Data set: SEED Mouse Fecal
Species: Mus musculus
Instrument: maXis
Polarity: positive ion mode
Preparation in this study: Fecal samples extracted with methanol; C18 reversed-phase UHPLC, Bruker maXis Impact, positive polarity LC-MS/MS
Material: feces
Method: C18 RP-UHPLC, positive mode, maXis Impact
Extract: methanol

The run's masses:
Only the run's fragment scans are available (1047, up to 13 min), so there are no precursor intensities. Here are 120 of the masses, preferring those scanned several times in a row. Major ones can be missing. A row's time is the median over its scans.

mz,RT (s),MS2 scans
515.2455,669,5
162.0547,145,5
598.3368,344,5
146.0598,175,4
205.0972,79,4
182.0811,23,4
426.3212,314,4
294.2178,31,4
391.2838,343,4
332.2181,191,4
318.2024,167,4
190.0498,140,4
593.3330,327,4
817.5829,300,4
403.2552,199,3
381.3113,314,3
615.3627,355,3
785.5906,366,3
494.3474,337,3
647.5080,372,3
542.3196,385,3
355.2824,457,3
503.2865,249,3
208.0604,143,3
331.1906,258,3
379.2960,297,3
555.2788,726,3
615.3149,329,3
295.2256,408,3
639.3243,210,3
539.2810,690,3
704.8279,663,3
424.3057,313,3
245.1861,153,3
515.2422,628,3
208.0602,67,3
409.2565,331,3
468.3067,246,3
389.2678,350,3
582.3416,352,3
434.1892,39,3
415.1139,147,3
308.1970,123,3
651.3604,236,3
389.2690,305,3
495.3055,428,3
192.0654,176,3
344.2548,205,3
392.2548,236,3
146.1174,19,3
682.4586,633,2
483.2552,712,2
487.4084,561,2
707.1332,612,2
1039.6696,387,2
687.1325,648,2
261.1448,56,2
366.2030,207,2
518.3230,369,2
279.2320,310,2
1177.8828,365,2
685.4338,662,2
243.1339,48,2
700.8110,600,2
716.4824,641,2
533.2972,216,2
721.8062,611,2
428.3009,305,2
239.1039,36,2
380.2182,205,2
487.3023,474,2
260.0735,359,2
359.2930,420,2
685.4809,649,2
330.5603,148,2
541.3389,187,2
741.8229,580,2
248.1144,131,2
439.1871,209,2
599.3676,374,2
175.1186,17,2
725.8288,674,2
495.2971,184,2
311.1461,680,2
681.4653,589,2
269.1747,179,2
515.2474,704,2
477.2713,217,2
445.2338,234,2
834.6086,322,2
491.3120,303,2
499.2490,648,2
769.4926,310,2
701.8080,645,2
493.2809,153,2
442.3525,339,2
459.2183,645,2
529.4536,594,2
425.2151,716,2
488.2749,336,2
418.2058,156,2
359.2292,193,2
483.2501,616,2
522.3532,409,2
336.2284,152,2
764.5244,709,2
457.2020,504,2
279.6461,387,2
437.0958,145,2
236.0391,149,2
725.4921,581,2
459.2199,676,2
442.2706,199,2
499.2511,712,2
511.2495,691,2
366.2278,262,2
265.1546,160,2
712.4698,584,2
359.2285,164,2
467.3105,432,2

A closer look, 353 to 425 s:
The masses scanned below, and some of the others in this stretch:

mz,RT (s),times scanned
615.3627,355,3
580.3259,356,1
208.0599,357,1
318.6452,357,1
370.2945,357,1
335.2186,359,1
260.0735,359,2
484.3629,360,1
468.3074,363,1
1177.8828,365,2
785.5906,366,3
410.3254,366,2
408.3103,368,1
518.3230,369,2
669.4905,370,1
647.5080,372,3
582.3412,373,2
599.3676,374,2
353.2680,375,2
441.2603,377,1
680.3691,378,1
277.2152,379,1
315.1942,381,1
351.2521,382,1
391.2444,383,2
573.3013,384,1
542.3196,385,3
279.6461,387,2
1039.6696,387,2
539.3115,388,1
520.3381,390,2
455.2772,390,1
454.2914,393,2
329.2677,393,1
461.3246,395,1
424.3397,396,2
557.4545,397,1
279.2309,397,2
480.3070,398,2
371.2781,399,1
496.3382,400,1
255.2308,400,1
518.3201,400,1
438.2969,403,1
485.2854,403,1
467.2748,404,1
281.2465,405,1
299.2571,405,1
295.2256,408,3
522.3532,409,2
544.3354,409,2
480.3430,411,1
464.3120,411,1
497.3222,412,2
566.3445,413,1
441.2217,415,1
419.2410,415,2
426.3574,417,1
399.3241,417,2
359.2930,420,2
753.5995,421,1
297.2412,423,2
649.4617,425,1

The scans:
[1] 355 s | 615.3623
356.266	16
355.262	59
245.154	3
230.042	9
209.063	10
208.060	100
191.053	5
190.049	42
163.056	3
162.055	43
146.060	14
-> Tentative composition C34H51N2O8+. Class: Steroids and steroid derivatives.
Assigned peaks: 146.060 = C9H8NO+; 162.055 = C9H8NO2+; 190.049 = C10H8NO3+; 208.060 = C10H10NO4+; 355.262 = C24H35O2+

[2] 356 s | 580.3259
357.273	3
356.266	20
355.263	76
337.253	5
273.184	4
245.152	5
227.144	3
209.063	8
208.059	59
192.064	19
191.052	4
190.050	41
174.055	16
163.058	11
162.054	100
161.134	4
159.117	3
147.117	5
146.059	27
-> Candidate ion formulas, none certain: C29H51NNaO7S+ 0.10. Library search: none.

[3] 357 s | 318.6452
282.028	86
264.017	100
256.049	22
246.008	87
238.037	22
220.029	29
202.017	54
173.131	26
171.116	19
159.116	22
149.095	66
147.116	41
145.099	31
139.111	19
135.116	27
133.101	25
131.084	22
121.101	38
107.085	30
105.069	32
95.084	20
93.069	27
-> No formula scored well. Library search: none.

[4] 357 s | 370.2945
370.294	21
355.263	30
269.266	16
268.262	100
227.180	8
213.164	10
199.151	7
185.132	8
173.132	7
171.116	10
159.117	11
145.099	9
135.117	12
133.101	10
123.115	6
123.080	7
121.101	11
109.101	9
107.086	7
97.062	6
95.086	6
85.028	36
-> Tentative composition C21H40NO4+.
Assigned peaks: 85.028 = C4H5O2+; 95.086 = C7H11+; 107.086 = C8H11+; 109.101 = C8H13+; 121.101 = C9H13+; 123.080 = C8H11O+; 133.101 = C10H13+; 135.117 = C10H15+; 159.117 = C12H15+; 171.116 = C13H15+; 173.132 = C13H17+; 185.132 = C14H17+; 268.262 = C17H34NO+; 370.294 = C21H40NO4+ precursor

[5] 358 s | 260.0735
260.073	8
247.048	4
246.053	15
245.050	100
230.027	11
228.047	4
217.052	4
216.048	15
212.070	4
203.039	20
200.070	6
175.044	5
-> Ion C14H14NO2S+, likely [M+H]+ of C14H13NO2S; structure open.
Assigned peaks: 200.070 = C12H10NO2+; 212.070 = C13H10NO2+; 216.048 = C12H10NOS+; 230.027 = C12H8NO2S+; 260.073 = C14H14NO2S+ precursor

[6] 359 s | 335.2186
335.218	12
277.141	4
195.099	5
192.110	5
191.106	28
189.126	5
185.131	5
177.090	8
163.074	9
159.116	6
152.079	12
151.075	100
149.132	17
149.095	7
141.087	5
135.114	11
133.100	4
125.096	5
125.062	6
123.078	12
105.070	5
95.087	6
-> Tentative composition C20H31O4+. A better scan would help confirm this.
Assigned peaks: 105.070 = C8H9+; 125.096 = C8H13O+; 133.100 = C10H13+; 149.095 = C10H13O+; 149.132 = C11H17+; 151.075 = C9H11O2+; 159.116 = C12H15+; 163.074 = C10H11O2+; 177.090 = C11H13O2+; 185.131 = C14H17+; 189.126 = C13H17O+; 191.106 = C12H15O2+; 195.099 = C11H15O3+; 277.141 = C16H21O4+; 335.218 = C20H31O4+ precursor

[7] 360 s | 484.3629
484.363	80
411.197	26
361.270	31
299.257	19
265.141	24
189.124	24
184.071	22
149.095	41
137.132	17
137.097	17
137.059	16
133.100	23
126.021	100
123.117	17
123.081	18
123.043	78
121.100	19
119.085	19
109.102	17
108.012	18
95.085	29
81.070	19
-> Tentative composition C27H50NO6+. This spectrum alone may not be enough to confirm it.
Assigned peaks: 81.070 = C6H9+; 95.085 = C7H11+; 119.085 = C9H11+; 121.100 = C9H13+; 123.043 = C7H7O2+; 123.081 = C8H11O+; 123.117 = C9H15+; 133.100 = C10H13+; 137.059 = C8H9O2+; 137.097 = C9H13O+; 137.132 = C10H17+; 149.095 = C10H13O+; 265.141 = C15H21O4+; 299.257 = C18H35O3+; 484.363 = C27H50NO6+ precursor

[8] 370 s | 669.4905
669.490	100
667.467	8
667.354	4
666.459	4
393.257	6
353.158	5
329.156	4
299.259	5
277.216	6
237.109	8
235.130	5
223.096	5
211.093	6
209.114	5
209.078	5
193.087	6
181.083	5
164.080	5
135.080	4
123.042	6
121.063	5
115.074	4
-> Tentative composition C36H70NaO9+. Another ion of the same compound would help confirm this.
Assigned peaks: 115.074 = C6H11O2+; 123.042 = C5H8NaO2+; 135.080 = C9H11O+; 181.083 = C8H14NaO3+; 209.078 = C9H14NaO4+; 209.114 = C10H18NaO3+; 211.093 = C9H16NaO4+; 223.096 = C12H15O4+; 235.130 = C12H20NaO3+; 237.109 = C11H18NaO4+; 299.259 = C18H35O3+; 393.257 = C21H38NaO5+; 669.490 = C36H70NaO9+ precursor

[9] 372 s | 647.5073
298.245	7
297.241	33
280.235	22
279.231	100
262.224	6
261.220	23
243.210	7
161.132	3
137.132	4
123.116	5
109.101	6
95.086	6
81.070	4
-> Tentative composition C36H71O9+.
Assigned peaks: 81.070 = C6H9+; 95.086 = C7H11+; 109.101 = C8H13+; 123.116 = C9H15+; 243.210 = C18H27+; 261.220 = C18H29O+; 279.231 = C18H31O2+; 297.241 = C18H33O3+

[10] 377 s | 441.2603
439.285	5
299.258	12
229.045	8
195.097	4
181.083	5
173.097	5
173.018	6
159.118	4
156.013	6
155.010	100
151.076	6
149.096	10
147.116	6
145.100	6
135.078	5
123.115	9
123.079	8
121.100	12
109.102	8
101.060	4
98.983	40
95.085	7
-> Ion C20H42O8P+, likely [M+H]+ of C20H41O8P; structure open. Class: Glycerophospholipids.
Assigned peaks: 95.085 = C7H11+; 98.983 = H4O4P+; 101.060 = C5H9O2+; 109.102 = C8H13+; 121.100 = C9H13+; 123.079 = C8H11O+; 145.100 = C11H13+; 147.116 = C11H15+; 149.096 = C10H13O+; 151.076 = C9H11O2+; 155.010 = C3H8O5P+; 173.097 = C12H13O+; 229.045 = C6H14O7P+; 299.258 = C18H35O3+

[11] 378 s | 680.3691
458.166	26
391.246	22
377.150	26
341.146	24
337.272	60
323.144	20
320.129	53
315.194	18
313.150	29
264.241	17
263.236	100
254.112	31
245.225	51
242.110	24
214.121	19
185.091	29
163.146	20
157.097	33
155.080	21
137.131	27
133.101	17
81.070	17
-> Low-mass fragments fit 133.101 C10H13+, 81.070 C6H9+. No formula scored well. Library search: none.

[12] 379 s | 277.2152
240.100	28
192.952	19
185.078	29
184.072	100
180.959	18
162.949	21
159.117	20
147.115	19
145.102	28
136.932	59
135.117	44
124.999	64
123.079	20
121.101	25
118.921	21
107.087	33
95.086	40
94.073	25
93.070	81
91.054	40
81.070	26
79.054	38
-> Low-mass fragments fit 159.117 C12H15+, 145.102 C11H13+, 135.117 C10H15+, 121.101 C9H13+, 95.086 C7H11+, 93.070 C7H9+, 91.054 C7H7+, 81.070 C6H9+, 79.054 C6H7+. No formula scored well. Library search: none.

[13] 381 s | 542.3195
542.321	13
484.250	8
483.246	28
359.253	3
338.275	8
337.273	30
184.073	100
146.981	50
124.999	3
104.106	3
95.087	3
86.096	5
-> Tentative composition C26H50NNaO7P+.
Assigned peaks: 86.096 = C5H12N+; 146.981 = C2H5NaO4P+; 483.246 = C23H41NaO7P+; 542.321 = C26H50NNaO7P+ precursor

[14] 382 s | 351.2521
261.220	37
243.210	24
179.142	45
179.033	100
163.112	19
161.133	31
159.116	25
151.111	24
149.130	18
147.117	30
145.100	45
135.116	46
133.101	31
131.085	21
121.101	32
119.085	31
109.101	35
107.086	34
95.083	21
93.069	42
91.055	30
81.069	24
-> Tentative composition C21H35O4+. Another ion of the same compound would help confirm this.
Assigned peaks: 81.069 = C6H9+; 91.055 = C7H7+; 93.069 = C7H9+; 107.086 = C8H11+; 109.101 = C8H13+; 119.085 = C9H11+; 121.101 = C9H13+; 131.085 = C10H11+; 133.101 = C10H13+; 135.116 = C10H15+; 145.100 = C11H13+; 147.117 = C11H15+; 151.111 = C10H15O+; 159.116 = C12H15+; 161.133 = C12H17+; 163.112 = C11H15O+; 179.142 = C12H19O+; 243.210 = C18H27+; 261.220 = C18H29O+

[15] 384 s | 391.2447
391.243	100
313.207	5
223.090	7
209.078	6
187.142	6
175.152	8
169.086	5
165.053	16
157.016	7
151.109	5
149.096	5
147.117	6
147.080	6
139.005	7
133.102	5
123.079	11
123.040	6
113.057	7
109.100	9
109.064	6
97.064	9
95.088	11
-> Ion C21H36NaO5+, likely [M+Na]+ of C21H36O5; structure open. A better scan would help confirm this.
Candidates for C21H36O5 [M+Na]+, with the chance of each: Beta-Cortol, CC12CCC(O)CC1CCC1C2C(O)CC2(C)C1CCC2(O)C(O)CO (12%); COC(=O)C=C(C)CCC1(O)C(C)CCC2C(C)(C)C(O)C(O)CC21C (4%); other (84%)
Assigned peaks: 97.064 = C6H9O+; 109.064 = C7H9O+; 109.100 = C8H13+; 113.057 = C4H10NaO2+; 123.079 = C8H11O+; 133.102 = C10H13+; 147.080 = C10H11O+; 147.117 = C11H15+; 149.096 = C10H13O+; 151.109 = C8H16NaO+; 169.086 = C9H13O3+; 209.078 = C9H14NaO4+; 391.243 = C21H36NaO5+ precursor

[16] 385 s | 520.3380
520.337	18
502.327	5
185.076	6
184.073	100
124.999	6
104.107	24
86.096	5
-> LPC 18:2, C26H50NO7P, [M+H]+; lysophosphatidylcholine by its class-specific fragments.
Assigned peaks: 86.096 = C5H12N+; 104.107 = C5H14NO+; 124.999 = C2H6O4P+; 184.073 = C5H15NO4P+; 502.327 = C26H49NO6P+; 520.337 = C26H51NO7P+ precursor

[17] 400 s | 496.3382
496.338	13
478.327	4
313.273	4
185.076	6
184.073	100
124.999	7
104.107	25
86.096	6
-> Level 3: LPC 16:0 | C24H50NO7P | [M+H]+.
Assigned peaks: 86.096 = C5H12N+; 104.107 = C5H14NO+; 124.999 = C2H6O4P+; 184.073 = C5H15NO4P+; 313.273 = C19H37O3+; 496.338 = C24H51NO7P+ precursor

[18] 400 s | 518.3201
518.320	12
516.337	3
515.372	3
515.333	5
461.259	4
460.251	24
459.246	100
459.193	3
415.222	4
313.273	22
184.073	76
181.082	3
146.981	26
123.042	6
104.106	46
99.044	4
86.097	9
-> Comes out with scan 17, and together they fit one molecule, C24H50NO7P, as [M+H]+ there and [M+Na]+ here. Level 3: C24H50NO7P | [M+Na]+ | LPC 16:0 or isomer.
Assigned peaks: 86.097 = C5H12N+; 104.106 = C5H14NO+; 146.981 = C2H5NaO4P+; 313.273 = C19H37O3+; 415.222 = C19H37NaO6P+; 459.246 = C21H41NaO7P+; 518.320 = C24H50NNaO7P+ precursor

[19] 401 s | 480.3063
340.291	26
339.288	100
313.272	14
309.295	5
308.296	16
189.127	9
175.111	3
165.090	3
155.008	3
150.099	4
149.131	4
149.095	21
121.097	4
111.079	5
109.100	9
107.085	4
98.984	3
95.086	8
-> Level 3: LPE 18:1 | C23H46NO7P | [M+H]+.
Assigned peaks: 95.086 = C7H11+; 107.085 = C8H11+; 109.100 = C8H13+; 111.079 = C7H11O+; 149.095 = C10H13O+; 149.131 = C11H17+; 189.127 = C13H17O+; 308.296 = C20H38NO+; 313.272 = C19H37O3+; 339.288 = C21H39O3+

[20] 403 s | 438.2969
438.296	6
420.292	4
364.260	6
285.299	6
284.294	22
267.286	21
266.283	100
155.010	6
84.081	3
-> Tentative: LPE O-16:1 (C21H44NO6P, [M+H]+).
Assigned peaks: 84.081 = C5H10N+; 155.010 = C3H8O5P+; 266.283 = C18H36N+; 284.294 = C18H38NO+; 364.260 = C18H39NO4P+; 438.296 = C21H45NO6P+ precursor

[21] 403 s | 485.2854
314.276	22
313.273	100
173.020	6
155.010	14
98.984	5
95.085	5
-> [M+H]+ of LPG 16:0, C22H45O9P; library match, given at the level the spectrum supports.
Assigned peaks: 155.010 = C3H8O5P+; 173.020 = C3H10O6P+; 313.273 = C19H37O3+

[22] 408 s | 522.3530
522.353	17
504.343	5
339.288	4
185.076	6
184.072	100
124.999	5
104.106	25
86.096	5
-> Level 3: LPC 18:1 | C26H52NO7P | [M+H]+.
Assigned peaks: 86.096 = C5H12N+; 104.106 = C5H14NO+; 124.999 = C2H6O4P+; 184.072 = C5H15NO4P+; 504.343 = C26H51NO6P+; 522.353 = C26H53NO7P+ precursor

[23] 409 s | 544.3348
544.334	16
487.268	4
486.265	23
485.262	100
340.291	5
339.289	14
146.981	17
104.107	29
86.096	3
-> Comes out with scan 22, and together they fit one molecule, C26H52NO7P, as [M+H]+ there and [M+Na]+ here. C26H52NO7P, [M+Na]+: LPC 18:1 or an isomer (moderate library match).
Assigned peaks: 86.096 = C5H12N+; 104.107 = C5H14NO+; 146.981 = C2H5NaO4P+; 485.262 = C23H43NaO7P+; 544.334 = C26H52NNaO7P+ precursor

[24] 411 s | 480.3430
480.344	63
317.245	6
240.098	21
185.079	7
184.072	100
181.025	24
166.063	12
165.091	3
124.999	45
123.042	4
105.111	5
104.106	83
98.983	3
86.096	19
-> Ion C24H51NO6P+, likely [M+H]+ of C24H50NO6P; structure open.
Assigned peaks: 86.096 = C5H12N+; 104.106 = C5H14NO+; 124.999 = C2H6O4P+; 166.063 = C5H13NO3P+; 181.025 = C5H10O5P+; 184.072 = C5H15NO4P+; 240.098 = C8H19NO5P+; 317.245 = C21H33O2+; 480.344 = C24H51NO6P+ precursor

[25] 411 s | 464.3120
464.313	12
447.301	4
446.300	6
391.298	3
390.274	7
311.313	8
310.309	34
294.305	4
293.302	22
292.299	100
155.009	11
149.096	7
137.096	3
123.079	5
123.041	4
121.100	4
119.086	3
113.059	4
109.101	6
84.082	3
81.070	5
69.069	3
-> Ion C23H47NO6P+, likely [M+H]+ of C23H46NO6P; structure open.
Candidates for C23H46NO6P [M+H]+, with the chance of each: CCCCCC=CCC=CCCCCCCCCNCCOP(=O)(O)OCC(O)CO (in silico) (14%); other (86%)
Assigned peaks: 81.070 = C6H9+; 109.101 = C8H13+; 113.059 = C6H9O2+; 121.100 = C9H13+; 123.079 = C8H11O+; 149.096 = C10H13O+; 155.009 = C3H8O5P+; 292.299 = C20H38N+; 310.309 = C20H40NO+; 390.274 = C20H41NO4P+; 446.300 = C23H45NO5P+; 464.313 = C23H47NO6P+ precursor

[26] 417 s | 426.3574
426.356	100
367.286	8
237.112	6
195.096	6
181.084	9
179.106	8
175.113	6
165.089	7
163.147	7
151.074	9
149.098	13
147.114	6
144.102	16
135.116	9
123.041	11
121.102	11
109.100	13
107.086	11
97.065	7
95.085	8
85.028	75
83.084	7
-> Fragments are those of a acylcarnitine. Mass fits CAR 18:1, C25H47NO4, as [M+H]+.
Assigned peaks: 85.028 = C4H5O2+; 95.085 = C7H11+; 97.065 = C6H9O+; 107.086 = C8H11+; 109.100 = C8H13+; 121.102 = C9H13+; 135.116 = C10H15+; 144.102 = C7H14NO2+; 151.074 = C9H11O2+; 163.147 = C12H19+; 179.106 = C11H15O2+; 181.084 = C10H13O3+; 367.286 = C22H39O4+; 426.356 = C25H48NO4+ precursor

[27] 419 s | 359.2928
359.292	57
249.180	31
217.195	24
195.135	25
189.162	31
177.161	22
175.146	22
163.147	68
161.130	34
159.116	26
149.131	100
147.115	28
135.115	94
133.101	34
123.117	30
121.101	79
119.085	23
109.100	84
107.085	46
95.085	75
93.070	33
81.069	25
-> The ion is C24H39O2+. Class: Steroids and steroid derivatives.
Assigned peaks: 81.069 = C6H9+; 93.070 = C7H9+; 95.085 = C7H11+; 107.085 = C8H11+; 109.100 = C8H13+; 119.085 = C9H11+; 121.101 = C9H13+; 123.117 = C9H15+; 133.101 = C10H13+; 135.115 = C10H15+; 147.115 = C11H15+; 149.131 = C11H17+; 159.116 = C12H15+; 163.147 = C12H19+; 189.162 = C14H21+; 217.195 = C16H25+; 359.292 = C24H39O2+ precursor

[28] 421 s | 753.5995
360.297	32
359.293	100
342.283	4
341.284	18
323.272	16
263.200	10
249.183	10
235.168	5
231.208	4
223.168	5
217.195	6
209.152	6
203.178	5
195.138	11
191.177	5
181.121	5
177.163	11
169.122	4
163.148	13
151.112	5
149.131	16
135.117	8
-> The ion is C48H81O6+.
Assigned peaks: 135.117 = C10H15+; 149.131 = C11H17+; 151.112 = C10H15O+; 163.148 = C12H19+; 169.122 = C10H17O2+; 177.163 = C13H21+; 181.121 = C11H17O2+; 191.177 = C14H23+; 195.138 = C12H19O2+; 203.178 = C15H23+; 209.152 = C13H21O2+; 217.195 = C16H25+; 223.168 = C14H23O2+; 231.208 = C17H27+; 235.168 = C15H23O2+; 249.183 = C16H25O2+; 263.200 = C17H27O2+; 323.272 = C24H35+; 341.284 = C24H37O+; 359.293 = C24H39O2+

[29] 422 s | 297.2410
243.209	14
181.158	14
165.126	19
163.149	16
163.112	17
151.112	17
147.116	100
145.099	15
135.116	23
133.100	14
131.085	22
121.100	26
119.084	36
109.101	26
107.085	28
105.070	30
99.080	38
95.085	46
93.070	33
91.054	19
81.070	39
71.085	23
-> The ion is C18H33O3+.
Assigned peaks: 71.085 = C5H11+; 81.070 = C6H9+; 91.054 = C7H7+; 93.070 = C7H9+; 95.085 = C7H11+; 99.080 = C6H11O+; 105.070 = C8H9+; 107.085 = C8H11+; 109.101 = C8H13+; 119.084 = C9H11+; 121.100 = C9H13+; 131.085 = C10H11+; 133.100 = C10H13+; 135.116 = C10H15+; 147.116 = C11H15+; 151.112 = C10H15O+; 163.112 = C11H15O+; 163.149 = C12H19+; 165.126 = C11H17O+; 181.158 = C12H21O+; 243.209 = C18H27+

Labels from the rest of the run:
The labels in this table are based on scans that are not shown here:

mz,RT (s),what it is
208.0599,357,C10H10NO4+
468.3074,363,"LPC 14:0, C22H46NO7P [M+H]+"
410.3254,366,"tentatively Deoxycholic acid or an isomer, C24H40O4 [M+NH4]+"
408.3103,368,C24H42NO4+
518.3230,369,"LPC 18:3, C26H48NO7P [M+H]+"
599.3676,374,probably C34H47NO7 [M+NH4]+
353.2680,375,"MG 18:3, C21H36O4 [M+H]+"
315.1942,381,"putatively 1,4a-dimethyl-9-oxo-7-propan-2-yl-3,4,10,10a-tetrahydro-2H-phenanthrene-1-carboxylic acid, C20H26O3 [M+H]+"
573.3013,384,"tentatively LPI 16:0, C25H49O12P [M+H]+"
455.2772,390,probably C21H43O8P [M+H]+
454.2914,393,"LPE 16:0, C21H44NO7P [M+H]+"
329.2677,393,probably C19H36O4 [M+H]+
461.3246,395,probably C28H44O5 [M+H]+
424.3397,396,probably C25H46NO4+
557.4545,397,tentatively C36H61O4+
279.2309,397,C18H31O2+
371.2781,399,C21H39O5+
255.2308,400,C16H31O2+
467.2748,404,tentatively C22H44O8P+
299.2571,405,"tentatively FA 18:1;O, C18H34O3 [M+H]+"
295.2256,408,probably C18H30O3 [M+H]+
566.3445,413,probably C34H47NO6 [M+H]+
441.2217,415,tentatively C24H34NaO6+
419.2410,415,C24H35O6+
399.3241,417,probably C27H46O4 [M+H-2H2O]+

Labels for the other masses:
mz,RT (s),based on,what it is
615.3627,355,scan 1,tentatively C34H51N2O8+
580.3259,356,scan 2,unlabelled
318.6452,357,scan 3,unlabelled
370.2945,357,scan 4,tentatively C21H40NO4+
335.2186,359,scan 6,tentatively C20H31O4+
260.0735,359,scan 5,probably C14H13NO2S [M+H]+
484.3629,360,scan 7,tentatively C27H50NO6+
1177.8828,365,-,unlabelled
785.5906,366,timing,probably [2M+H]+ of the molecule that gives 410.3254 (tentatively Deoxycholic acid or an isomer)
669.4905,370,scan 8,tentatively C36H70NaO9+
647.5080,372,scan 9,tentatively C36H71O9+
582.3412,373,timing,probably [M+H]+ of the molecule that gives 599.3676 (C34H47NO7)
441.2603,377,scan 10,probably C20H41O8P [M+H]+
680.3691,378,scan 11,unlabelled
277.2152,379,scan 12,unlabelled
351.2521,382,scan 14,tentatively C21H35O4+
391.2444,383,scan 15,probably C21H36O5 [M+Na]+
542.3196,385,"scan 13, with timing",probably [M+Na]+ of the molecule that gives 520.3381 (LPC 18:2)
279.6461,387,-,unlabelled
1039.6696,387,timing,probably [2M+H]+ of the molecule that gives 520.3381 (LPC 18:2)
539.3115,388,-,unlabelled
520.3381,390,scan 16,"LPC 18:2, C26H50NO7P [M+H]+"
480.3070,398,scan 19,"LPE 18:1, C23H46NO7P [M+H]+"
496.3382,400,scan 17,"LPC 16:0, C24H50NO7P [M+H]+"
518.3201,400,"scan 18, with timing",probably [M+Na]+ of the molecule that gives 496.3382 (LPC 16:0)
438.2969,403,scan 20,"tentatively LPE O-16:1 or an isomer, C21H44NO6P [M+H]+"
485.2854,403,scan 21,"putatively LPG 16:0, C22H45O9P [M+H]+"
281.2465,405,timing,probably [M+H-H2O]+ of the molecule that gives 299.2571 (tentatively FA 18:1;O)
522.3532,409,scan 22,"LPC 18:1, C26H52NO7P [M+H]+"
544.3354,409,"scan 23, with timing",probably [M+Na]+ of the molecule that gives 522.3532 (LPC 18:1)
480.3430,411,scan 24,probably C24H50NO6P [M+H]+
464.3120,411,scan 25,probably C23H46NO6P [M+H]+
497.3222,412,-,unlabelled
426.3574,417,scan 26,"CAR 18:1, C25H47NO4 [M+H]+"
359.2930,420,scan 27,C24H39O2+
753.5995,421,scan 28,C48H81O6+
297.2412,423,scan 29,C18H33O3+
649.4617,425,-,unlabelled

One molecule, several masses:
- At 366 s, 2 masses probably come from one molecule, tentatively Deoxycholic acid or an isomer (C24H40O4): 410.3254 [M+NH4]+ and 785.5906 [2M+H]+.
- At 374 s, 2 masses probably come from one molecule, C34H47NO7: 599.3676 [M+NH4]+ and 582.3412 [M+H]+.
- At 390 s, 3 masses probably come from one molecule, LPC 18:2 (C26H50NO7P): 520.3381 [M+H]+, 542.3196 [M+Na]+ and 1039.6696 [2M+H]+.
- At 400 s, 2 masses probably come from one molecule, LPC 16:0 (C24H50NO7P): 496.3382 [M+H]+ and 518.3201 [M+Na]+.
- At 405 s, 2 masses probably come from one molecule, tentatively FA 18:1;O (C18H34O3): 299.2571 [M+H]+ and 281.2465 [M+H-H2O]+.
- At 409 s, 2 masses probably come from one molecule, LPC 18:1 (C26H52NO7P): 522.3532 [M+H]+ and 544.3354 [M+Na]+.